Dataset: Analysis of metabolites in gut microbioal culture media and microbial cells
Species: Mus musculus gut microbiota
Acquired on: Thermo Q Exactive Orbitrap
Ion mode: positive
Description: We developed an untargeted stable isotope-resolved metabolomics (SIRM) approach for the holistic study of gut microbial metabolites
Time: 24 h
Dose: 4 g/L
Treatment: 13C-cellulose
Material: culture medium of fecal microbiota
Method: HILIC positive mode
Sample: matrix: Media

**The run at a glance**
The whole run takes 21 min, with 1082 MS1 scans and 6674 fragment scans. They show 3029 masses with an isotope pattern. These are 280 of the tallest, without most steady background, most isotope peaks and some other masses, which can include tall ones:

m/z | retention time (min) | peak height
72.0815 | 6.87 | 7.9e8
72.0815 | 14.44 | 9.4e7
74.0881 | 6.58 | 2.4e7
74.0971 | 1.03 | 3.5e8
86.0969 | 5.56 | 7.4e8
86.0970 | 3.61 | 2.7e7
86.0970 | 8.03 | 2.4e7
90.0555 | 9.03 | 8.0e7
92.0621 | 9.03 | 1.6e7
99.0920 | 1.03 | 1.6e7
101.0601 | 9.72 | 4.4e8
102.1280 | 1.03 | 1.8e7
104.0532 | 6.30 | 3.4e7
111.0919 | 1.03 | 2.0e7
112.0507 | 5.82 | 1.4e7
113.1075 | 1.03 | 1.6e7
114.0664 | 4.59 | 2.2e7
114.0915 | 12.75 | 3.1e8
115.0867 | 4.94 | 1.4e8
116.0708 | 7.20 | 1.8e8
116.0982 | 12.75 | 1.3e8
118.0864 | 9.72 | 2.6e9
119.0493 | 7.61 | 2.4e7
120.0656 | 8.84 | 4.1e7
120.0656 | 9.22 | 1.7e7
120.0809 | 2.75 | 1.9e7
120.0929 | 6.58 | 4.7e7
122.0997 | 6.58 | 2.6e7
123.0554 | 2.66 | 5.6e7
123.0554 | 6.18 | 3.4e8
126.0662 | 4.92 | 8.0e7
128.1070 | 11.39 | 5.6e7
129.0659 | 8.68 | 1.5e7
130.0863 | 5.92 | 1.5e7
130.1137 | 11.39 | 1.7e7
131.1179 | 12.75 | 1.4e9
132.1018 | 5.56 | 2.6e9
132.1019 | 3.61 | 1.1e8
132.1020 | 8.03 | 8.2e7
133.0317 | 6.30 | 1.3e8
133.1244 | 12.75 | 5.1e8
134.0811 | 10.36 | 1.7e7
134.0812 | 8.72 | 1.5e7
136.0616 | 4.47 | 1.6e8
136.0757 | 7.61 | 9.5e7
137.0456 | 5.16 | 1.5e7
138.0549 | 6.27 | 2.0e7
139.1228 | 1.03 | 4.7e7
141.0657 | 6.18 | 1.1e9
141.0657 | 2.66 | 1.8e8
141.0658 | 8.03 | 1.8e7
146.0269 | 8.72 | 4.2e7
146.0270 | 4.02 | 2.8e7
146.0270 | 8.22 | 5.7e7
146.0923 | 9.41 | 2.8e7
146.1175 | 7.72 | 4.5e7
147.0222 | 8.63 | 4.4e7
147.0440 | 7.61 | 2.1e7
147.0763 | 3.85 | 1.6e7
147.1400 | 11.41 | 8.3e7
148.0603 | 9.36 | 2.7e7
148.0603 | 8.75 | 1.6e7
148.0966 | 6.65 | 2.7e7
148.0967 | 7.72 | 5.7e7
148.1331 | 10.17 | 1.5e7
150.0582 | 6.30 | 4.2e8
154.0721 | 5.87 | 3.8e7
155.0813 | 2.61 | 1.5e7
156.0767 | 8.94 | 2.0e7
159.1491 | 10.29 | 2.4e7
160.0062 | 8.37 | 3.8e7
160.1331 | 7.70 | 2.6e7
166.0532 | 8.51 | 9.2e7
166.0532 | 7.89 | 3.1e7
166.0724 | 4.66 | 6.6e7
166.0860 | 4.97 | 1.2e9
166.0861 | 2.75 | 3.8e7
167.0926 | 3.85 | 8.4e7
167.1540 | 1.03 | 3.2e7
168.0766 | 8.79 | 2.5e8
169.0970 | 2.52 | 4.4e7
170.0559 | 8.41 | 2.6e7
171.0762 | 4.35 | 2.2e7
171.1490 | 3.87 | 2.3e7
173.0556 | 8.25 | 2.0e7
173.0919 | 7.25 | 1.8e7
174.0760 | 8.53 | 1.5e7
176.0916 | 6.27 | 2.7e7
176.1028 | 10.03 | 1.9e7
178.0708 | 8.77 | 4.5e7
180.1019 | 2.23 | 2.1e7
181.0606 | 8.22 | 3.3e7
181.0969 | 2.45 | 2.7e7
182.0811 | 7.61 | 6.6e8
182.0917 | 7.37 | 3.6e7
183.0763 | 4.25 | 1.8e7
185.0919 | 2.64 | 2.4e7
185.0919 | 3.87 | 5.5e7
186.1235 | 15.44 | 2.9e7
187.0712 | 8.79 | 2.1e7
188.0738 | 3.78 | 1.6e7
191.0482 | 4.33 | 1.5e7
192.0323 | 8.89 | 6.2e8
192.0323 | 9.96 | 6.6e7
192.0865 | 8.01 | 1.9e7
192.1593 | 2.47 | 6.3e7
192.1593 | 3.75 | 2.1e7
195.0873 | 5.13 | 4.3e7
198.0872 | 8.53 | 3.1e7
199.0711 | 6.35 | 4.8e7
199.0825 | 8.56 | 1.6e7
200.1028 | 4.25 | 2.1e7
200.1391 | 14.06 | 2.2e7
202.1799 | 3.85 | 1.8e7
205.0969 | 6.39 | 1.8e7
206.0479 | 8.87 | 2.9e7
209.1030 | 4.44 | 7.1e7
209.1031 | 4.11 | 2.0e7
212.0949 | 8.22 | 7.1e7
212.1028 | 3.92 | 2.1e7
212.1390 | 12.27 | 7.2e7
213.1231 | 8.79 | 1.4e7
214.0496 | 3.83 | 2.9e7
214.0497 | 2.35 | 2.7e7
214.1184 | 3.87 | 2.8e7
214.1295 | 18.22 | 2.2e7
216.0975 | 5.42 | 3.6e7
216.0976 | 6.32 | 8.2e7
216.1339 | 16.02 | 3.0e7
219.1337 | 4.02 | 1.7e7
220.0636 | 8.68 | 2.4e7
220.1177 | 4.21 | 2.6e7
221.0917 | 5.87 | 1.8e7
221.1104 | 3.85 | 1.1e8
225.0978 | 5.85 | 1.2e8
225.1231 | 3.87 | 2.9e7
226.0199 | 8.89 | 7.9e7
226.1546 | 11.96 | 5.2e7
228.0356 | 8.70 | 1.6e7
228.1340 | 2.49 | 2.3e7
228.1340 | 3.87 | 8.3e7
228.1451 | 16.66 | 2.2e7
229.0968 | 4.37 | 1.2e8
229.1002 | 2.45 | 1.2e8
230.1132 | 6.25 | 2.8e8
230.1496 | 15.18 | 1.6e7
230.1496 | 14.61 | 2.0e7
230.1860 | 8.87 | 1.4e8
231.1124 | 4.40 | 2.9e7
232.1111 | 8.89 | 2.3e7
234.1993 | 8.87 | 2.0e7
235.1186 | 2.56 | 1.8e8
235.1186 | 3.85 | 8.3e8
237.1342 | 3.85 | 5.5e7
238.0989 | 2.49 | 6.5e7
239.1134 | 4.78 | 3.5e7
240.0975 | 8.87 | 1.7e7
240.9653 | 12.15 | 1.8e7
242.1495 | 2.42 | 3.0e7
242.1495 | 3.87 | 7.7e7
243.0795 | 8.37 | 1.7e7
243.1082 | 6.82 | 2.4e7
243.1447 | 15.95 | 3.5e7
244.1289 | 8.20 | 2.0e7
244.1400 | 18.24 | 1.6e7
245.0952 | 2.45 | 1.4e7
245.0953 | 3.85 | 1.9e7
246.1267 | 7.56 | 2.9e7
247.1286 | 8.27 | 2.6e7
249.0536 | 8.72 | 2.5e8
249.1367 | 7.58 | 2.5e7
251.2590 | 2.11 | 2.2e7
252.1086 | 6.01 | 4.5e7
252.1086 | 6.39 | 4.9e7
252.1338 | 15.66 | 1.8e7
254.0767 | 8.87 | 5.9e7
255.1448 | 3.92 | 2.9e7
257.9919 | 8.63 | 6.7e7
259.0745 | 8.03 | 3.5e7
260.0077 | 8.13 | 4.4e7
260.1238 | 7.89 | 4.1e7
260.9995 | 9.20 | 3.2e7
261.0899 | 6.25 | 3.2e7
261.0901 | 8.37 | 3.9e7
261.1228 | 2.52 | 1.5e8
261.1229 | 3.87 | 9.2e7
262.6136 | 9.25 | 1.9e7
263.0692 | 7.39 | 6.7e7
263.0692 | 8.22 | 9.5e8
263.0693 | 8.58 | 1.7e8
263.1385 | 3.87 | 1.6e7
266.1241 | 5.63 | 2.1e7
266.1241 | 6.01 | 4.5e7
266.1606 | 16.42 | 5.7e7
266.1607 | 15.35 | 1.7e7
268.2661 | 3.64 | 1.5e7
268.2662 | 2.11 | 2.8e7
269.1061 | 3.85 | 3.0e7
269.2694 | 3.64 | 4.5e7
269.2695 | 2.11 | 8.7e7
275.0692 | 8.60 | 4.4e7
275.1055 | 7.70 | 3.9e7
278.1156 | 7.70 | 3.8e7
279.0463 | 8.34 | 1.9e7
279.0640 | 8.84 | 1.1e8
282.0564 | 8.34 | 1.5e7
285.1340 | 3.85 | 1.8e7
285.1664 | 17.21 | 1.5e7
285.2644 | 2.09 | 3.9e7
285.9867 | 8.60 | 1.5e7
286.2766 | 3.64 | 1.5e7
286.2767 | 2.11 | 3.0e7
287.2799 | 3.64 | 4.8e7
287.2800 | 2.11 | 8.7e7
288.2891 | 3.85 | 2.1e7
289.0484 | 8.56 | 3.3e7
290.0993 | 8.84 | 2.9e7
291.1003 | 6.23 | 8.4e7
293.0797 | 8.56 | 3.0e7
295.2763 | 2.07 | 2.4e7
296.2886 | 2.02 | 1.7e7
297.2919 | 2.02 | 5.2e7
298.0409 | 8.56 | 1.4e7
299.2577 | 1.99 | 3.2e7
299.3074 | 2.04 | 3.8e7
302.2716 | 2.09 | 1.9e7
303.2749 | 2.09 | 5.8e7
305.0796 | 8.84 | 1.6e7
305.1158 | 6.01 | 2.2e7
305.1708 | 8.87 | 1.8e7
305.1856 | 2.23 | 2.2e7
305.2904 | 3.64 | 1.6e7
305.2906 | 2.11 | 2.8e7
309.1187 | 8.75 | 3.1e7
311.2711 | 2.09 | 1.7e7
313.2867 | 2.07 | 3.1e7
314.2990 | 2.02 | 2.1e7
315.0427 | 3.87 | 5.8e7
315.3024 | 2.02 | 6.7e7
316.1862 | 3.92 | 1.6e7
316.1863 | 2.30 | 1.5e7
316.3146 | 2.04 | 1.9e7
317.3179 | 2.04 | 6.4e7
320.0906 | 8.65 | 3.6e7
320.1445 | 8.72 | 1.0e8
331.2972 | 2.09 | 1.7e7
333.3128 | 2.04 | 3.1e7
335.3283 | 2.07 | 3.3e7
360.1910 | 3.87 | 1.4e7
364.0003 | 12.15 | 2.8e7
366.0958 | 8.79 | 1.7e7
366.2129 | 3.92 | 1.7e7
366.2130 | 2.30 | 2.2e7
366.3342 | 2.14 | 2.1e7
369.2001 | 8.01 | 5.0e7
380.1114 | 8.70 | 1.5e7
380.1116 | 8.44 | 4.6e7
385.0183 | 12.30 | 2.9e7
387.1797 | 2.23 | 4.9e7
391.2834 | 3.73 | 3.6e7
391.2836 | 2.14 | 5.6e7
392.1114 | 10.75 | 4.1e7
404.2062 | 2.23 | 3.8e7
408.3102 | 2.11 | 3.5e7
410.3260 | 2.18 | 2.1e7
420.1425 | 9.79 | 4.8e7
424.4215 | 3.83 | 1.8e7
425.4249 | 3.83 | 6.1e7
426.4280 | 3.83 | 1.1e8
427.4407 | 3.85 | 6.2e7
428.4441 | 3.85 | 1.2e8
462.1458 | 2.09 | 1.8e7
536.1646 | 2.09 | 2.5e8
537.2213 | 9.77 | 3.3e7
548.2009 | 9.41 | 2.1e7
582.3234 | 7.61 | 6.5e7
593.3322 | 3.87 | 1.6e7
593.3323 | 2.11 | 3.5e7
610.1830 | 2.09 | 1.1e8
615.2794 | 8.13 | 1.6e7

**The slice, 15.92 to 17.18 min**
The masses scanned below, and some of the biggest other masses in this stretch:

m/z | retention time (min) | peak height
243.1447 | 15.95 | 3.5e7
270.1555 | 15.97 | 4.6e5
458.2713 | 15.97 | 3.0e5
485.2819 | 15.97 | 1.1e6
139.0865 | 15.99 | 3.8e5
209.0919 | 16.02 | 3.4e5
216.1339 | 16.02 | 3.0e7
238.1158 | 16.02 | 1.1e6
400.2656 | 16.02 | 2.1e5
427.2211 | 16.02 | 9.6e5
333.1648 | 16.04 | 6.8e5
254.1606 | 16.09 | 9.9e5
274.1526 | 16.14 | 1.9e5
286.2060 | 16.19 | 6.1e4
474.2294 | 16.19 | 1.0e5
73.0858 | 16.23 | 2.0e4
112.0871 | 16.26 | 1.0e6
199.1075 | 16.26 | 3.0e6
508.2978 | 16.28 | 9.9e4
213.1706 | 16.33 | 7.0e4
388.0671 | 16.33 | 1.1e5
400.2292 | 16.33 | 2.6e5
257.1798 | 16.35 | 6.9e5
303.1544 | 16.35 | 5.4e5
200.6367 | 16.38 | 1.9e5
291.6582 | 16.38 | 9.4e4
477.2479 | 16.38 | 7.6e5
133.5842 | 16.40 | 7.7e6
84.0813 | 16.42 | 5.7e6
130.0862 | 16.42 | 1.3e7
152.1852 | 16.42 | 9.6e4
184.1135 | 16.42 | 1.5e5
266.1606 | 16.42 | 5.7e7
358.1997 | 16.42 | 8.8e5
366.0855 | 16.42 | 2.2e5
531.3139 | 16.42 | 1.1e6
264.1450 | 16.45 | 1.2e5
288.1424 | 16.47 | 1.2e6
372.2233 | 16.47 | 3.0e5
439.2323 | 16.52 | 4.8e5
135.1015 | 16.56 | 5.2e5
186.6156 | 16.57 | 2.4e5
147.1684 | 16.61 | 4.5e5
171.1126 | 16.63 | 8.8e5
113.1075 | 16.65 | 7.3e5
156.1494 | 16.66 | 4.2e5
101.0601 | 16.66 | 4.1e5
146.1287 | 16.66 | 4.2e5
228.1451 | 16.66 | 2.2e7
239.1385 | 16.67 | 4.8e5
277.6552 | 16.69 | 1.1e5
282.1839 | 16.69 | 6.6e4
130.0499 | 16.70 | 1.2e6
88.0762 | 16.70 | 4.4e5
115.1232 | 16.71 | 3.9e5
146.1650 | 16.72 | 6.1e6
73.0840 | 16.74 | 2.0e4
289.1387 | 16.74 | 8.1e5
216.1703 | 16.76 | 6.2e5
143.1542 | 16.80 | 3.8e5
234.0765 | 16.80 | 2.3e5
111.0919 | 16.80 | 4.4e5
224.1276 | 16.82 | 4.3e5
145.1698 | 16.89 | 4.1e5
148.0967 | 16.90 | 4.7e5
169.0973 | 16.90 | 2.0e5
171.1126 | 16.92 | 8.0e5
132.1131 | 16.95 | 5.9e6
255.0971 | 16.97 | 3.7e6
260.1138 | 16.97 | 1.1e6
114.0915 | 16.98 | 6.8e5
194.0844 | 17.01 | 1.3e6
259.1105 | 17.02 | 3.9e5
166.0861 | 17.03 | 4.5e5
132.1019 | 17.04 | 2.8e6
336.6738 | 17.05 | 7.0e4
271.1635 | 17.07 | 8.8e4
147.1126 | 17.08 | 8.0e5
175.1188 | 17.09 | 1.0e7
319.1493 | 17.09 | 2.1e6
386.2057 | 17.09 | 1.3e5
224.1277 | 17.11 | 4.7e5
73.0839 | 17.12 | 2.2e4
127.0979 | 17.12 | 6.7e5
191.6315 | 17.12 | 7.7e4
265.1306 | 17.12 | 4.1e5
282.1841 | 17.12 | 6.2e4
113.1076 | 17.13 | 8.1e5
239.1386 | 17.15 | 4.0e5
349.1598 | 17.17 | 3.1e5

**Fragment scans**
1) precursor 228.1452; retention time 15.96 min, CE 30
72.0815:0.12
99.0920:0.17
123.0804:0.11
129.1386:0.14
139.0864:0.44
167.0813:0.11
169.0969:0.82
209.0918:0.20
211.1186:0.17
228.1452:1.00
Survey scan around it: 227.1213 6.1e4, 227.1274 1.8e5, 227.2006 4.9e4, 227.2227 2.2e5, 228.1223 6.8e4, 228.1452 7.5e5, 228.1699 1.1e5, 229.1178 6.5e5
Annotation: Likely formula C9H17N5O2 ([M+H]+, ion C9H18N5O2+). Likely class: Carboxylic acids and derivatives.
Peak formulas, by exact mass:
  72.0815: C4H10N+
  99.0920: C5H11N2+
  129.1386: C7H17N2+
  139.0864: C7H11N2O+
  167.0813: C8H11N2O2+
  169.0969: C8H13N2O2+
  211.1186: C9H15N4O2+
  228.1452: precursor

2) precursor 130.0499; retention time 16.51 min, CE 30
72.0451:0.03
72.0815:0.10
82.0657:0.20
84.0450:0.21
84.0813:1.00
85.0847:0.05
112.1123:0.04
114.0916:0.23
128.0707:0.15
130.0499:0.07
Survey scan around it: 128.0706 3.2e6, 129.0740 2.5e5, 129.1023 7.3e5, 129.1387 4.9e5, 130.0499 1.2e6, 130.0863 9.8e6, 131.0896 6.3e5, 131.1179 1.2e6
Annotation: Likely formula C5H7NO3 ([M+H]+, ion C5H8NO3+). Some main peaks are unassigned, so the spectrum may be mixed. The spectrum may be mixed.

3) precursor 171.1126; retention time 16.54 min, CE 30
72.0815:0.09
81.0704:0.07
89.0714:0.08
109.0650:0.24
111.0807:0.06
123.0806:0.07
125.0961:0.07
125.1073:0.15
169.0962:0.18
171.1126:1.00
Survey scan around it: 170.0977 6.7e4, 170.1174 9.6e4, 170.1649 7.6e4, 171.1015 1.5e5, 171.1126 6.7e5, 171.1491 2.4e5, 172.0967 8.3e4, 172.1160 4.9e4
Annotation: Likely formula C8H14N2O2 ([M+H]+, ion C8H15N2O2+).
Peak formulas, by exact mass:
  72.0815: C4H10N+
  81.0704: C6H9+
  89.0714: C3H9N2O+
  109.0650: C7H9O+
  111.0807: C7H11O+
  125.1073: C7H13N2+
  171.1126: precursor
Structure candidates for C8H14N2O2 [M+H]+, most likely first:
  2-methyl-5-propan-2-yl-2,5-dihydropyrazine-3,6-diol, CC1N=C(O)C(C(C)C)N=C1O 16%
  1,5-diazecane-2,6-dione, O=C1CCCCNC(=O)CCN1 3%
  none of these 81%

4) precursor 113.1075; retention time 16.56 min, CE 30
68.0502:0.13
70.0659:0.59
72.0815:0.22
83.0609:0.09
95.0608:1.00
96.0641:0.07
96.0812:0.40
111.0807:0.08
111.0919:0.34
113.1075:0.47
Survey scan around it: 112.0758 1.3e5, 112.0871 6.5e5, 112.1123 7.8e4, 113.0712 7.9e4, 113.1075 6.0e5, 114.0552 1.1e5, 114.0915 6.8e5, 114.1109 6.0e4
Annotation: Likely formula C6H12N2 ([M+H]+, ion C6H13N2+).

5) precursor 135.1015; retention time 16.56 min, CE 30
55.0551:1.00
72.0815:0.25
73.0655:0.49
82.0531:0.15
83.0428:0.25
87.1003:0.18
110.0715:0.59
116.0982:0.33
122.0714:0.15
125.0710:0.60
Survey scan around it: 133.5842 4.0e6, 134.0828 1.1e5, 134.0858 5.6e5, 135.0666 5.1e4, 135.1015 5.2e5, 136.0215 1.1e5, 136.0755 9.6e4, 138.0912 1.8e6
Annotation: Likely formula C6H14O3 ([M+H]+, ion C6H15O3+). Some main peaks are unassigned, so the spectrum may be mixed.

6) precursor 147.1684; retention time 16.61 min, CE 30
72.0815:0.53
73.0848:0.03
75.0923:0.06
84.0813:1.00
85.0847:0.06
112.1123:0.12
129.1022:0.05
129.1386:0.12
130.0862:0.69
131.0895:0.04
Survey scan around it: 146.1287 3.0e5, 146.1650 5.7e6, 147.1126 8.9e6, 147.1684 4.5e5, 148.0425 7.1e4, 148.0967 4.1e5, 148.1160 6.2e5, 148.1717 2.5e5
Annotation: The ion is C7H20N3+. What was isolated is the M+1 isotope of that ion. The spectrum may be mixed.

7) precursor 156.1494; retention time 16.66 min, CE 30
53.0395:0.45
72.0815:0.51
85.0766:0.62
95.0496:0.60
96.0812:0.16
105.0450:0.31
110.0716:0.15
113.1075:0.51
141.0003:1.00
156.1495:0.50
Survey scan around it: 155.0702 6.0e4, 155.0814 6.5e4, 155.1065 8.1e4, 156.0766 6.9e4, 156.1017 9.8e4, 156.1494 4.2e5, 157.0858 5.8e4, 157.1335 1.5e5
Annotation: Ion formula probably C8H18N3+.
Peak formulas, by exact mass:
  53.0395: C4H5+
  72.0815: C4H10N+
  85.0766: C4H9N2+
  96.0812: C6H10N+
  113.1075: C6H13N2+
  156.1495: precursor

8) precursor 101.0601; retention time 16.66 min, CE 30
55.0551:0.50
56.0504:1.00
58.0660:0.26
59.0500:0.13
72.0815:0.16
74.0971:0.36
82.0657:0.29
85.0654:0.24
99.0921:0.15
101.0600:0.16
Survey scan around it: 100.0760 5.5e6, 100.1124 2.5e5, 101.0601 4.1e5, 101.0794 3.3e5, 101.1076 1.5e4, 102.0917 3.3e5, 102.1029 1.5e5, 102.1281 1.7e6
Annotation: Likely formula C5H8O2 ([M+H]+, ion C5H9O2+).

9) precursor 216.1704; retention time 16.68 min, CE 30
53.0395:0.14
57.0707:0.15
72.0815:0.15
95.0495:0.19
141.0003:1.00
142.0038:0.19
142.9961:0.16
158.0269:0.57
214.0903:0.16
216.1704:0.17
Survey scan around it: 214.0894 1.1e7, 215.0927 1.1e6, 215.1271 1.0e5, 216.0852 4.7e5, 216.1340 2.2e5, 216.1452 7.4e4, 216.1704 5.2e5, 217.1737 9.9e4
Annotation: The ion is C10H22N3O2+. Another ion of the same compound would help confirm this. Some main peaks are unassigned, so the spectrum may be mixed. The spectrum may be mixed.

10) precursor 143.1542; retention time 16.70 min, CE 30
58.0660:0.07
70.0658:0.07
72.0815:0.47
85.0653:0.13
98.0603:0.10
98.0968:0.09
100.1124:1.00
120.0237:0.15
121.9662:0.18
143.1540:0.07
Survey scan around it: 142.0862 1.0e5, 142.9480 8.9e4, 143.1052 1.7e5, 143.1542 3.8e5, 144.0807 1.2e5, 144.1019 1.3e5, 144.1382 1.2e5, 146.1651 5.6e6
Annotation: Likely formula C8H18N2 ([M+H]+, ion C8H19N2+). The spectrum may be mixed.
Peak formulas, by exact mass:
  58.0660: C3H8N+
  70.0658: C4H8N+
  72.0815: C4H10N+
  98.0968: C6H12N+
  100.1124: C6H14N+
  143.1540: precursor

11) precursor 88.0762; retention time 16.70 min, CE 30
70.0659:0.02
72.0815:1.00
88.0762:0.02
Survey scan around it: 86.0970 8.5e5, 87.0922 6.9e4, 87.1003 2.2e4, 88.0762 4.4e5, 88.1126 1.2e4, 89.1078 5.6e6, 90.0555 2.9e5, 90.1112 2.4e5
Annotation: The ion is C4H10NO+.

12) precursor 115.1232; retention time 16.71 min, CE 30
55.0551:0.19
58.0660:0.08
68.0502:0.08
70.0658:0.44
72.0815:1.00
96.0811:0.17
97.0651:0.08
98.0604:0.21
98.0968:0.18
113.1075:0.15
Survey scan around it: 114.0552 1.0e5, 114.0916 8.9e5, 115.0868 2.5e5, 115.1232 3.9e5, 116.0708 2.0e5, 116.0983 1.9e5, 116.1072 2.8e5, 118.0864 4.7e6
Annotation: Likely formula C6H14N2 ([M+H]+, ion C6H15N2+).
Peak formulas, by exact mass:
  55.0551: C4H7+
  58.0660: C3H8N+
  70.0658: C4H8N+
  72.0815: C4H10N+
  98.0968: C6H12N+

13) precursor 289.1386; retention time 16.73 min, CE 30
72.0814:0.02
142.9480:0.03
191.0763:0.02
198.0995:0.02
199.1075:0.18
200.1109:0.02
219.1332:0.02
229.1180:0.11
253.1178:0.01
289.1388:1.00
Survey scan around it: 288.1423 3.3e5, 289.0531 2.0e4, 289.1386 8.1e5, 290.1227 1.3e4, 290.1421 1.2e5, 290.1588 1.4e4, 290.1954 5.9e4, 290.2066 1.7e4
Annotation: Candidate ion formulas, none certain: C12H21N2O6+ 0.67. The first would be C12H20N2O6 as [M+H]+. Under C12H21N2O6+: fragments: 253.1178 C12H17N2O4+, 229.1180 C10H17N2O4+, 219.1332 C9H19N2O4+, 199.1075 C9H15N2O3+, 72.0814 C4H10N+. Losses from the precursor: C2H4O2 to 229.1180.

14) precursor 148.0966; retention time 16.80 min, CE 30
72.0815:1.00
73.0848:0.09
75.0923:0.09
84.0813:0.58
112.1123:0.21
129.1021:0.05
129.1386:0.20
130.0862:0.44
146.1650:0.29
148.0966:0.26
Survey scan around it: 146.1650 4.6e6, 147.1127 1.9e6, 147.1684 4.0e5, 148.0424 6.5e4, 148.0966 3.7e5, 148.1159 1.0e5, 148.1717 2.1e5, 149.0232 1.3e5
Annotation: The ion is C6H14NO3+. Likely class: Carboxylic acids and derivatives.
Peak formulas, by exact mass:
  72.0815: C4H10N+
  84.0813: C5H10N+
  130.0862: C6H12NO2+
  148.0966: precursor

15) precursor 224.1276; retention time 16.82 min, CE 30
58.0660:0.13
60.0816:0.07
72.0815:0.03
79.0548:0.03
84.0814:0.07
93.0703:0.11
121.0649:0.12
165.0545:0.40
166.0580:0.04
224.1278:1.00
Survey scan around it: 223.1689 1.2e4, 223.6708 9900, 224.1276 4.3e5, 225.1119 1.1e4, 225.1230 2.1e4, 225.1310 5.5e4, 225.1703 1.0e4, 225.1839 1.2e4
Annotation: The ion is C12H18NO3+.
Peak formulas, by exact mass:
  58.0660: C3H8N+
  60.0816: C3H10N+
  72.0815: C4H10N+
  79.0548: C6H7+
  84.0814: C5H10N+
  93.0703: C7H9+
  121.0649: C8H9O+
  165.0545: C9H9O3+
  224.1278: precursor

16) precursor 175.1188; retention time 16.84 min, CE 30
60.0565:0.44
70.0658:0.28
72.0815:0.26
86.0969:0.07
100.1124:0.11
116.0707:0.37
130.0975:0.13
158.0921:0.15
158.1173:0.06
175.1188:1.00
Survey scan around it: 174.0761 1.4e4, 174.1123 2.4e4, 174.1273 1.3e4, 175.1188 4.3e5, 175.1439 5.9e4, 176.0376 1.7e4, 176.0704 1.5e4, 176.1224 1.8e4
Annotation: Level 3: C6H14N4O2 | [M+H]+ | Arginine or isomer | C(CNC(=N)N)CC(N)C(=O)O. Compound class: Organic acids and derivatives / Carboxylic acids and derivatives.
Peak formulas, by exact mass:
  70.0658: C4H8N+
  72.0815: C4H10N+
  116.0707: C5H10NO2+
  130.0975: C5H12N3O+
  158.0921: C6H12N3O2+
  175.1188: precursor

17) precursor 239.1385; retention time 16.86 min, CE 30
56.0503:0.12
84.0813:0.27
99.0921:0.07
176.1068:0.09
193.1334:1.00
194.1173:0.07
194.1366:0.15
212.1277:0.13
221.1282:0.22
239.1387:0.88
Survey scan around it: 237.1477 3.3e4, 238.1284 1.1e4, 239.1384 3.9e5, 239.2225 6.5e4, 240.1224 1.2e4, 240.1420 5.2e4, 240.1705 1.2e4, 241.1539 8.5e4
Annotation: The ion is C12H19N2O3+.
Peak formulas, by exact mass:
  56.0503: C3H6N+
  84.0813: C5H10N+
  99.0921: C5H11N2+
  176.1068: C11H14NO+
  193.1334: C11H17N2O+
  194.1173: C11H16NO2+
  212.1277: C11H18NO3+
  221.1282: C12H17N2O2+
  239.1387: precursor

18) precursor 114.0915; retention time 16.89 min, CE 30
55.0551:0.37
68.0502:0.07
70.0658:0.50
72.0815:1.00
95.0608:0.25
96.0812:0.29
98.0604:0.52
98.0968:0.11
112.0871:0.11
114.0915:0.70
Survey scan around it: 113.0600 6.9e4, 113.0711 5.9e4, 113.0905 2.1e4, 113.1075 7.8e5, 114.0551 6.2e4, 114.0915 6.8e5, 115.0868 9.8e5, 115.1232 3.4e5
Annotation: The ion is C6H12NO+.
Peak formulas, by exact mass:
  55.0551: C4H7+
  68.0502: C4H6N+
  70.0658: C4H8N+
  72.0815: C4H10N+
  96.0812: C6H10N+
  98.0604: C5H8NO+
  114.0915: precursor

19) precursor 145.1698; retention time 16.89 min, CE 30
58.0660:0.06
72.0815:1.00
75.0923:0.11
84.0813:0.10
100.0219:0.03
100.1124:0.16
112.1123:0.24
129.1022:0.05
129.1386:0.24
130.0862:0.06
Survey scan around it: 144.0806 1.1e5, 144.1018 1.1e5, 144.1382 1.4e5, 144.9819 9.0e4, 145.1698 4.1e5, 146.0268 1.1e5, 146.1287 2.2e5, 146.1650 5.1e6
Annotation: The ion is C8H21N2+. Likely class: Organonitrogen compounds.
Peak formulas, by exact mass:
  58.0660: C3H8N+
  72.0815: C4H10N+
  75.0923: C3H11N2+
  100.1124: C6H14N+
  129.1386: C7H17N2+

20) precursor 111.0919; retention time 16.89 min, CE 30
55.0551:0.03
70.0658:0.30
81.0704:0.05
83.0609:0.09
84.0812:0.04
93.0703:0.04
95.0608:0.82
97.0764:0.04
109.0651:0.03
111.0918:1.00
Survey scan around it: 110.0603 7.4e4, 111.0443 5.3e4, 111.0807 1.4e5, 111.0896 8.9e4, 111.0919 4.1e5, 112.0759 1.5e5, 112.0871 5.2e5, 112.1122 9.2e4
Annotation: The ion is C6H11N2+.
Peak formulas, by exact mass:
  70.0658: C4H8N+
  83.0609: C4H7N2+
  84.0812: C5H10N+
  95.0608: C5H7N2+
  97.0764: C5H9N2+
  111.0918: precursor

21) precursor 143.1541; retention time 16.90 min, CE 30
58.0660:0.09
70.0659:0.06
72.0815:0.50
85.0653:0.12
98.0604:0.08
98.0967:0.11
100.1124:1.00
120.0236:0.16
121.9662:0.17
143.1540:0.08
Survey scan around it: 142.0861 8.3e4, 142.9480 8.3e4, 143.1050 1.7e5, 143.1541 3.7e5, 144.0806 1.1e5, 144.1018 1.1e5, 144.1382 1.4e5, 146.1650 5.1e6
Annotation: The ion is C8H19N2+.
Peak formulas, by exact mass:
  58.0660: C3H8N+
  70.0659: C4H8N+
  72.0815: C4H10N+
  98.0967: C6H12N+
  100.1124: C6H14N+
  143.1540: precursor

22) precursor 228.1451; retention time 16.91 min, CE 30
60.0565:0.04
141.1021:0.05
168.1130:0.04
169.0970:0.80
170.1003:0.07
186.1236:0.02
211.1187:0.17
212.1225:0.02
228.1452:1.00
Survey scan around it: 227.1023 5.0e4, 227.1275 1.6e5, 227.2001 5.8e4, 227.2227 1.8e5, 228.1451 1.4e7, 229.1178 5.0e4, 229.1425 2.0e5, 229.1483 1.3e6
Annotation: Likely formula C9H17N5O2 ([M+H]+, ion C9H18N5O2+). Likely class: Carboxylic acids and derivatives.
Peak formulas, by exact mass:
  141.1021: C7H13N2O+
  168.1130: C8H14N3O+
  169.0970: C8H13N2O2+
  211.1187: C9H15N4O2+
  228.1452: precursor
Structure candidates for C9H17N5O2 [M+H]+, most likely first:
  CC1NC(=O)C(CCCNC(=N)N)NC1=O (in silico) 15%
  CCN1C(=O)NC(=O)C1CCCN=C(N)N 3%
  none of these 82%

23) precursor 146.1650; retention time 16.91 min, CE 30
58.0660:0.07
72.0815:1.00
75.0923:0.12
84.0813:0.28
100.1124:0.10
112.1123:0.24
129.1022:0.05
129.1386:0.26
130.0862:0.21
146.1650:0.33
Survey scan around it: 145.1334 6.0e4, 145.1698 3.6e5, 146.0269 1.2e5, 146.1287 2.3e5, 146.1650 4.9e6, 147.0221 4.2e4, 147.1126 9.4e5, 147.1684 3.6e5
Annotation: spermidine, C7H19N3, [M+H]+, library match (level 2). SMILES NCCCCNCCCN. Belongs to Organonitrogen compounds.
Peak formulas, by exact mass:
  58.0660: C3H8N+
  72.0815: C4H10N+ (piece *CCCCN)
  75.0923: C3H11N2+
  129.1386: C7H17N2+
  146.1650: precursor

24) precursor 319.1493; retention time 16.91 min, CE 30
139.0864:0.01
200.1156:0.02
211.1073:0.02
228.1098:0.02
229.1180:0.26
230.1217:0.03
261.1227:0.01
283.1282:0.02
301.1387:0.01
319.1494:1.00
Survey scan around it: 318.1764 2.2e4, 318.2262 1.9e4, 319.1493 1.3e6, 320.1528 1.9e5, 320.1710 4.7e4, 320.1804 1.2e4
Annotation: Ion formula probably C13H23N2O7+.
Peak formulas, by exact mass:
  139.0864: C7H11N2O+
  211.1073: C10H15N2O3+
  229.1180: C10H17N2O4+
  283.1282: C13H19N2O5+
  319.1494: precursor
Structure candidates for C13H22N2O7 [M+H]+, most likely first:
  COC1=C(NCC(O)O)CC(O)(CO)CC1=NC(C)C(=O)O (in silico) 7%
  COC1=C(NC(O)C(C)O)CC(O)(CO)CC1=NCC(=O)O 4%
  none of these 89%

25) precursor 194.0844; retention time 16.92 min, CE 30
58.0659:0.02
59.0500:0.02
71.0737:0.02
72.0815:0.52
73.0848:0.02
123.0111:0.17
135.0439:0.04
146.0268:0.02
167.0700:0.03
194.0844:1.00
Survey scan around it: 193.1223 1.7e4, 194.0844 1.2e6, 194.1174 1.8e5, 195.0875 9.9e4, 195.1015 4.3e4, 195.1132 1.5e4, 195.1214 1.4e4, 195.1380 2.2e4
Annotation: Ion formula probably C7H16NO3S+.
Peak formulas, by exact mass:
  72.0815: C4H10N+
  123.0111: C3H7O3S+
  194.0844: precursor

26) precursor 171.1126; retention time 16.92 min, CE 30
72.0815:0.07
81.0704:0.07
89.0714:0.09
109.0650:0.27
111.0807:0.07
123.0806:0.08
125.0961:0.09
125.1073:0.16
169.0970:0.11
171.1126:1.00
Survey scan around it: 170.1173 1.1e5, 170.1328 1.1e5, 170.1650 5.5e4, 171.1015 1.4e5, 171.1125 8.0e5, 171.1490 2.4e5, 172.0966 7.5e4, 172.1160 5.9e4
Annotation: The ion is C8H15N2O2+.
Peak formulas, by exact mass:
  72.0815: C4H10N+
  81.0704: C6H9+
  89.0714: C3H9N2O+
  109.0650: C7H9O+
  111.0807: C7H11O+
  125.1073: C7H13N2+
  171.1126: precursor

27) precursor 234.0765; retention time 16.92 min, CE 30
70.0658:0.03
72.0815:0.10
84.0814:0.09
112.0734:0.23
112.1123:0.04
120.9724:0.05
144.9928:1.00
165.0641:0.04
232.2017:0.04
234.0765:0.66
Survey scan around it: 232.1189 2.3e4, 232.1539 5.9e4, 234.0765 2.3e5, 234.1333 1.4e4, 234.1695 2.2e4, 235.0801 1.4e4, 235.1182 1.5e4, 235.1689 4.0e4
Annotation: Likely formula C7H17NO4S ([M+Na]+, ion C7H17NNaO4S+). Likely class: Organic sulfonic acids and derivatives.
Peak formulas, by exact mass:
  72.0815: C4H10N+
  84.0814: C5H10N+
  112.0734: C4H11NNaO+
  144.9928: C3H6NaO3S+
  234.0765: precursor
Structure candidates for C7H17NO4S [M+Na]+, most likely first:
  C[N+](C)(CCO)CCCS(=O)(=O)[O-] 40%
  CCN(CCO)CCCS(=O)(=O)O (in silico) 4%
  none of these 56%

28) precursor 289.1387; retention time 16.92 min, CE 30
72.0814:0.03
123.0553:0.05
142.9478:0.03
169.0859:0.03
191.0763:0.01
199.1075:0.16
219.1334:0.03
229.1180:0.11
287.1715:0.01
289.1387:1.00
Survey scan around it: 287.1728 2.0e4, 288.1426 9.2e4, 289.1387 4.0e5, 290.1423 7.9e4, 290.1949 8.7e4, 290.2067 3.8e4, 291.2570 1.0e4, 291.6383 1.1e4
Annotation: Level 4: C12H20N2O6 | [M+H]+.
Peak formulas, by exact mass:
  72.0814: C4H10N+
  123.0553: C6H7N2O+
  169.0859: C9H13O3+
  199.1075: C9H15N2O3+
  219.1334: C9H19N2O4+
  229.1180: C10H17N2O4+
  289.1387: precursor

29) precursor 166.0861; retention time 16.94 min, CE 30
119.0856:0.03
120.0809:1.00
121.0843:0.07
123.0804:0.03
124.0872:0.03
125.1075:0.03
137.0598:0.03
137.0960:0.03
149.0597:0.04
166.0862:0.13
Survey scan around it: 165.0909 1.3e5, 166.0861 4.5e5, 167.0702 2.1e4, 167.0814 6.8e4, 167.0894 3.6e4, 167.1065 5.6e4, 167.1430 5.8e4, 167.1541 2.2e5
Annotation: [M+H]+ of C9H11NO2: Phenylalanine, NC(Cc1ccccc1)C(=O)O. Likely class: Carboxylic acids and derivatives.
Peak formulas, by exact mass:
  120.0809: C8H10N+ phenylalanine immonium
  149.0597: C9H9O2+
  166.0862: precursor
Structure candidates for C9H11NO2 [M+H]+, most likely first:
  Phenylalanine, NC(Cc1ccccc1)C(=O)O 90%
  none of these 10%

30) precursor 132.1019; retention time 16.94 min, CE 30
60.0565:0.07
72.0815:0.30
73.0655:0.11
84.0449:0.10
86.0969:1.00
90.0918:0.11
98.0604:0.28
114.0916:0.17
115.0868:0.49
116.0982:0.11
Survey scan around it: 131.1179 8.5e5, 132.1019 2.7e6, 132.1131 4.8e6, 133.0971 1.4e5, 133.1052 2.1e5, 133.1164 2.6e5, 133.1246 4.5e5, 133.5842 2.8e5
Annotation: Likely formula C6H13NO2 ([M+H]+, ion C6H14NO2+).
Peak formulas, by exact mass:
  72.0815: C4H10N+
  73.0655: C4H9O+
  84.0449: C4H6NO+
  86.0969: C5H12N+
  90.0918: C4H12NO+
  98.0604: C5H8NO+
  114.0916: C6H12NO+
Structure candidates for C6H13NO2 [M+H]+, most likely first:
  Leucine, CC(C)CC(N)C(=O)O 15%
  Isoleucine, CCC(C)C(N)C(=O)O 5%
  none of these 80%

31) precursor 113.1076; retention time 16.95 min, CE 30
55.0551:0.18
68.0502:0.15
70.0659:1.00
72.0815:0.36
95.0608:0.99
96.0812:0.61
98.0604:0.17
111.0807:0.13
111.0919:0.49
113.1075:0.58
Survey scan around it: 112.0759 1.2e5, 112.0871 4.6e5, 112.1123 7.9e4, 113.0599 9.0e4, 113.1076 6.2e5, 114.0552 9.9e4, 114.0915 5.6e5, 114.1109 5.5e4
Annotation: The ion is C6H13N2+.
Peak formulas, by exact mass:
  55.0551: C4H7+
  68.0502: C4H6N+
  70.0659: C4H8N+
  72.0815: C4H10N+
  96.0812: C6H10N+
  113.1075: precursor

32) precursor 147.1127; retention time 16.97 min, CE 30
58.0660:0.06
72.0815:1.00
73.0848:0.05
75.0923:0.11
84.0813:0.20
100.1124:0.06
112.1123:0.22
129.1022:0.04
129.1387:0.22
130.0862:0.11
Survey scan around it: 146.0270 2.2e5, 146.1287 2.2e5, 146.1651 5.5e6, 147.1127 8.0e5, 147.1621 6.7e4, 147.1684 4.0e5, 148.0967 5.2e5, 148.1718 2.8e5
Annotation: The ion is C6H15N2O2+.
Peak formulas, by exact mass:
  58.0660: C3H8N+
  72.0815: C4H10N+
  75.0923: C3H11N2+
  84.0813: C5H10N+
  129.1022: C6H13N2O+
  130.0862: C6H12NO2+

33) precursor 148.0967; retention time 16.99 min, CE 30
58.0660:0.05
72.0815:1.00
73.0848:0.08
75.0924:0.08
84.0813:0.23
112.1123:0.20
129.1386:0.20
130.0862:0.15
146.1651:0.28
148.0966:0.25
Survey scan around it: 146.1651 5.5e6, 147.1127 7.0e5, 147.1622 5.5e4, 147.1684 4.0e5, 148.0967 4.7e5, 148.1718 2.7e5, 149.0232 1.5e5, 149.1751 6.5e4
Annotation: The ion is C6H14NO3+. Likely class: Carboxylic acids and derivatives.
Peak formulas, by exact mass:
  58.0660: C3H8N+
  72.0815: C4H10N+
  84.0813: C5H10N+
  130.0862: C6H12NO2+
  148.0966: precursor

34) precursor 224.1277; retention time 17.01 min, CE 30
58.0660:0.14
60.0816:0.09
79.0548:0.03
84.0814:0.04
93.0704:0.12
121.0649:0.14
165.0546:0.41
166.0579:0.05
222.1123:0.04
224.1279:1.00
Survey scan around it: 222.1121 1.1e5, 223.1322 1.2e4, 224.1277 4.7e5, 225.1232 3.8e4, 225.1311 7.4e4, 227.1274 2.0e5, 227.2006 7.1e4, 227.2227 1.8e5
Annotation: The ion is C12H18NO3+.
Peak formulas, by exact mass:
  58.0660: C3H8N+
  60.0816: C3H10N+
  79.0548: C6H7+
  84.0814: C5H10N+
  93.0704: C7H9+
  121.0649: C8H9O+
  165.0546: C9H9O3+
  224.1279: precursor

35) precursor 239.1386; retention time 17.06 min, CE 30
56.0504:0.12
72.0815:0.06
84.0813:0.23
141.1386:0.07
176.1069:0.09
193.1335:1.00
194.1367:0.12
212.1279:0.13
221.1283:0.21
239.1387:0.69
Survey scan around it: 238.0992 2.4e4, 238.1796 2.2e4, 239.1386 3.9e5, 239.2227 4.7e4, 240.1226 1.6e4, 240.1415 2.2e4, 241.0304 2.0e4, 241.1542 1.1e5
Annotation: The ion is C12H19N2O3+.
Peak formulas, by exact mass:
  56.0504: C3H6N+
  72.0815: C4H10N+
  84.0813: C5H10N+
  141.1386: C8H17N2+
  176.1069: C11H14NO+
  193.1335: C11H17N2O+
  212.1279: C11H18NO3+
  221.1283: C12H17N2O2+
  239.1387: precursor

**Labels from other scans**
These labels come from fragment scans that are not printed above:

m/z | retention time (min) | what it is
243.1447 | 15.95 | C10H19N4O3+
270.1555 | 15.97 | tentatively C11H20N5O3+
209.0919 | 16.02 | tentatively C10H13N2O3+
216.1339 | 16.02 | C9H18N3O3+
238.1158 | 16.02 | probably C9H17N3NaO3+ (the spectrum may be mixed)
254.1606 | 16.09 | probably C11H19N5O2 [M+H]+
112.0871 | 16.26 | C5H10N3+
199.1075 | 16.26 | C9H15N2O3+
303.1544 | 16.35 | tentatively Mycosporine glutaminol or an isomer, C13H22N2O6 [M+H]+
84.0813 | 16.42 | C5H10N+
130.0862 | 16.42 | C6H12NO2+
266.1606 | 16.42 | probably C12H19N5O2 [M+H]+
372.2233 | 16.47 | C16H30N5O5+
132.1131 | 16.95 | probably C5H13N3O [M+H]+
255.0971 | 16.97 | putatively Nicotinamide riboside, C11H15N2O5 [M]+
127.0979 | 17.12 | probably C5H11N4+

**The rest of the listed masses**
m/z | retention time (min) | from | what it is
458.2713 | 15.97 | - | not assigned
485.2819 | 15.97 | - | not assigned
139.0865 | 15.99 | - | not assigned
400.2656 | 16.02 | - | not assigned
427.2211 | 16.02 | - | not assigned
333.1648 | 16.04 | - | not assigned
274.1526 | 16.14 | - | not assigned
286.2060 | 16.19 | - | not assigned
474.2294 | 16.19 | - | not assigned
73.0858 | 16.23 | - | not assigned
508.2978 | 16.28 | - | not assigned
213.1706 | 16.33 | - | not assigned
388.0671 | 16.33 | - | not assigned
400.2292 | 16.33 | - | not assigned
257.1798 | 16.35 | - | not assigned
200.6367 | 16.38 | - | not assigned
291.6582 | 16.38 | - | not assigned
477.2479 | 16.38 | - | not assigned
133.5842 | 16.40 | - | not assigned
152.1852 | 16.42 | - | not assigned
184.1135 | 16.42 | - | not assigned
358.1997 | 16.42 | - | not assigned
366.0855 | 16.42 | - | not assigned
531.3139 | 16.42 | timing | probably [2M+H]+ of the molecule that gives 266.1606 (C12H19N5O2)
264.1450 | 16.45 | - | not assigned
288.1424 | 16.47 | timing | probably [M+Na]+ of the molecule that gives 266.1606 (C12H19N5O2)
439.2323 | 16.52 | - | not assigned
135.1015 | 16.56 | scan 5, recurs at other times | probably C6H14O3 [M+H]+ (the spectrum may be mixed) (perhaps background, or a peak's tail)
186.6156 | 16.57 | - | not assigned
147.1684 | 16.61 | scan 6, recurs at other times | perhaps an isotope peak of C7H20N3+ (perhaps background, or a peak's tail)
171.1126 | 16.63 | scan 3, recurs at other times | probably C8H14N2O2 [M+H]+ (perhaps background, or a peak's tail)
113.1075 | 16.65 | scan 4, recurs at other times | probably C6H12N2 [M+H]+ (perhaps background, or a peak's tail)
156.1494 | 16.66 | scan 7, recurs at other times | tentatively C8H18N3+ (perhaps background, or a peak's tail)
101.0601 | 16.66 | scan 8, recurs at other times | probably C5H8O2 [M+H]+ (perhaps background, or a peak's tail)
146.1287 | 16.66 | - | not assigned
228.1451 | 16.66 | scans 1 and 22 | probably C9H17N5O2 [M+H]+
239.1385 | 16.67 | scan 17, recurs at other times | C12H19N2O3+ (perhaps background, or a peak's tail)
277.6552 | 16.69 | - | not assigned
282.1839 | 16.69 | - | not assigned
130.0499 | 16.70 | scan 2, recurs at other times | probably C5H7NO3 [M+H]+ (the spectrum may be mixed) (perhaps background, or a peak's tail)
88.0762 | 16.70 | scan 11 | probably C4H10NO+
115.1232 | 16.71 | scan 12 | probably C6H14N2 [M+H]+
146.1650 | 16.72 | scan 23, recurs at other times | putatively spermidine, C7H19N3 [M+H]+ (perhaps background, or a peak's tail)
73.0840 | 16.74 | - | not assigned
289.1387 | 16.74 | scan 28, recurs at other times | probably C12H20N2O6 [M+H]+ (perhaps background, or a peak's tail)
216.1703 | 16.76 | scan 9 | probably C10H22N3O2+ (the spectrum may be mixed)
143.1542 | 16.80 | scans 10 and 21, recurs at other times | probably C8H18N2 [M+H]+ (the spectrum may be mixed) (perhaps background, or a peak's tail)
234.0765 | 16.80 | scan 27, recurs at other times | probably C7H17NO4S [M+Na]+ (perhaps background, or a peak's tail)
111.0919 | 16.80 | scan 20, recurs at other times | C6H11N2+ (perhaps background, or a peak's tail)
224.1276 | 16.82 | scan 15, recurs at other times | C12H18NO3+ (perhaps background, or a peak's tail)
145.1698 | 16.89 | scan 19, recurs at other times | C8H21N2+ (perhaps background, or a peak's tail)
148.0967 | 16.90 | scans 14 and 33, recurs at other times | C6H14NO3+ (perhaps background, or a peak's tail)
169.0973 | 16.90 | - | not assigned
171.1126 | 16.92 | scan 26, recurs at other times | C8H15N2O2+ (perhaps background, or a peak's tail)
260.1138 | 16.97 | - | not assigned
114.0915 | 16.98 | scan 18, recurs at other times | C6H12NO+ (perhaps background, or a peak's tail)
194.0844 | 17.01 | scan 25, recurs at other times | tentatively C7H16NO3S+ (perhaps background, or a peak's tail)
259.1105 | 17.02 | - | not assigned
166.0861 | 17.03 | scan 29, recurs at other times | Phenylalanine, C9H11NO2 [M+H]+ (perhaps background, or a peak's tail)
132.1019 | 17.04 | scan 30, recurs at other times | probably C6H13NO2 [M+H]+ (perhaps background, or a peak's tail)
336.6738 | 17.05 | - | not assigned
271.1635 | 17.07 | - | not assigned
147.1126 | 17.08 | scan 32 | C6H15N2O2+
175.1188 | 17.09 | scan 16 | tentatively Arginine or an isomer, C6H14N4O2 [M+H]+
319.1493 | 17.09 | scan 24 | tentatively C13H23N2O7+
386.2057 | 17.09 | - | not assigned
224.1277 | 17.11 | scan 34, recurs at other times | C12H18NO3+ (perhaps background, or a peak's tail)
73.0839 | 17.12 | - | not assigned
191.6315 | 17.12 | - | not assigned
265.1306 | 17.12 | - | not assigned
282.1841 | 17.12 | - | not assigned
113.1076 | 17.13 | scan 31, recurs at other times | C6H13N2+ (perhaps background, or a peak's tail)
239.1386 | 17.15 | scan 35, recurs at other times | C12H19N2O3+ (perhaps background, or a peak's tail)
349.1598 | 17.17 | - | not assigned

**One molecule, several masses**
- At 16.42 min, 3 masses probably come from one molecule, C12H19N5O2: 266.1606 [M+H]+, 288.1424 [M+Na]+ and 531.3139 [2M+H]+.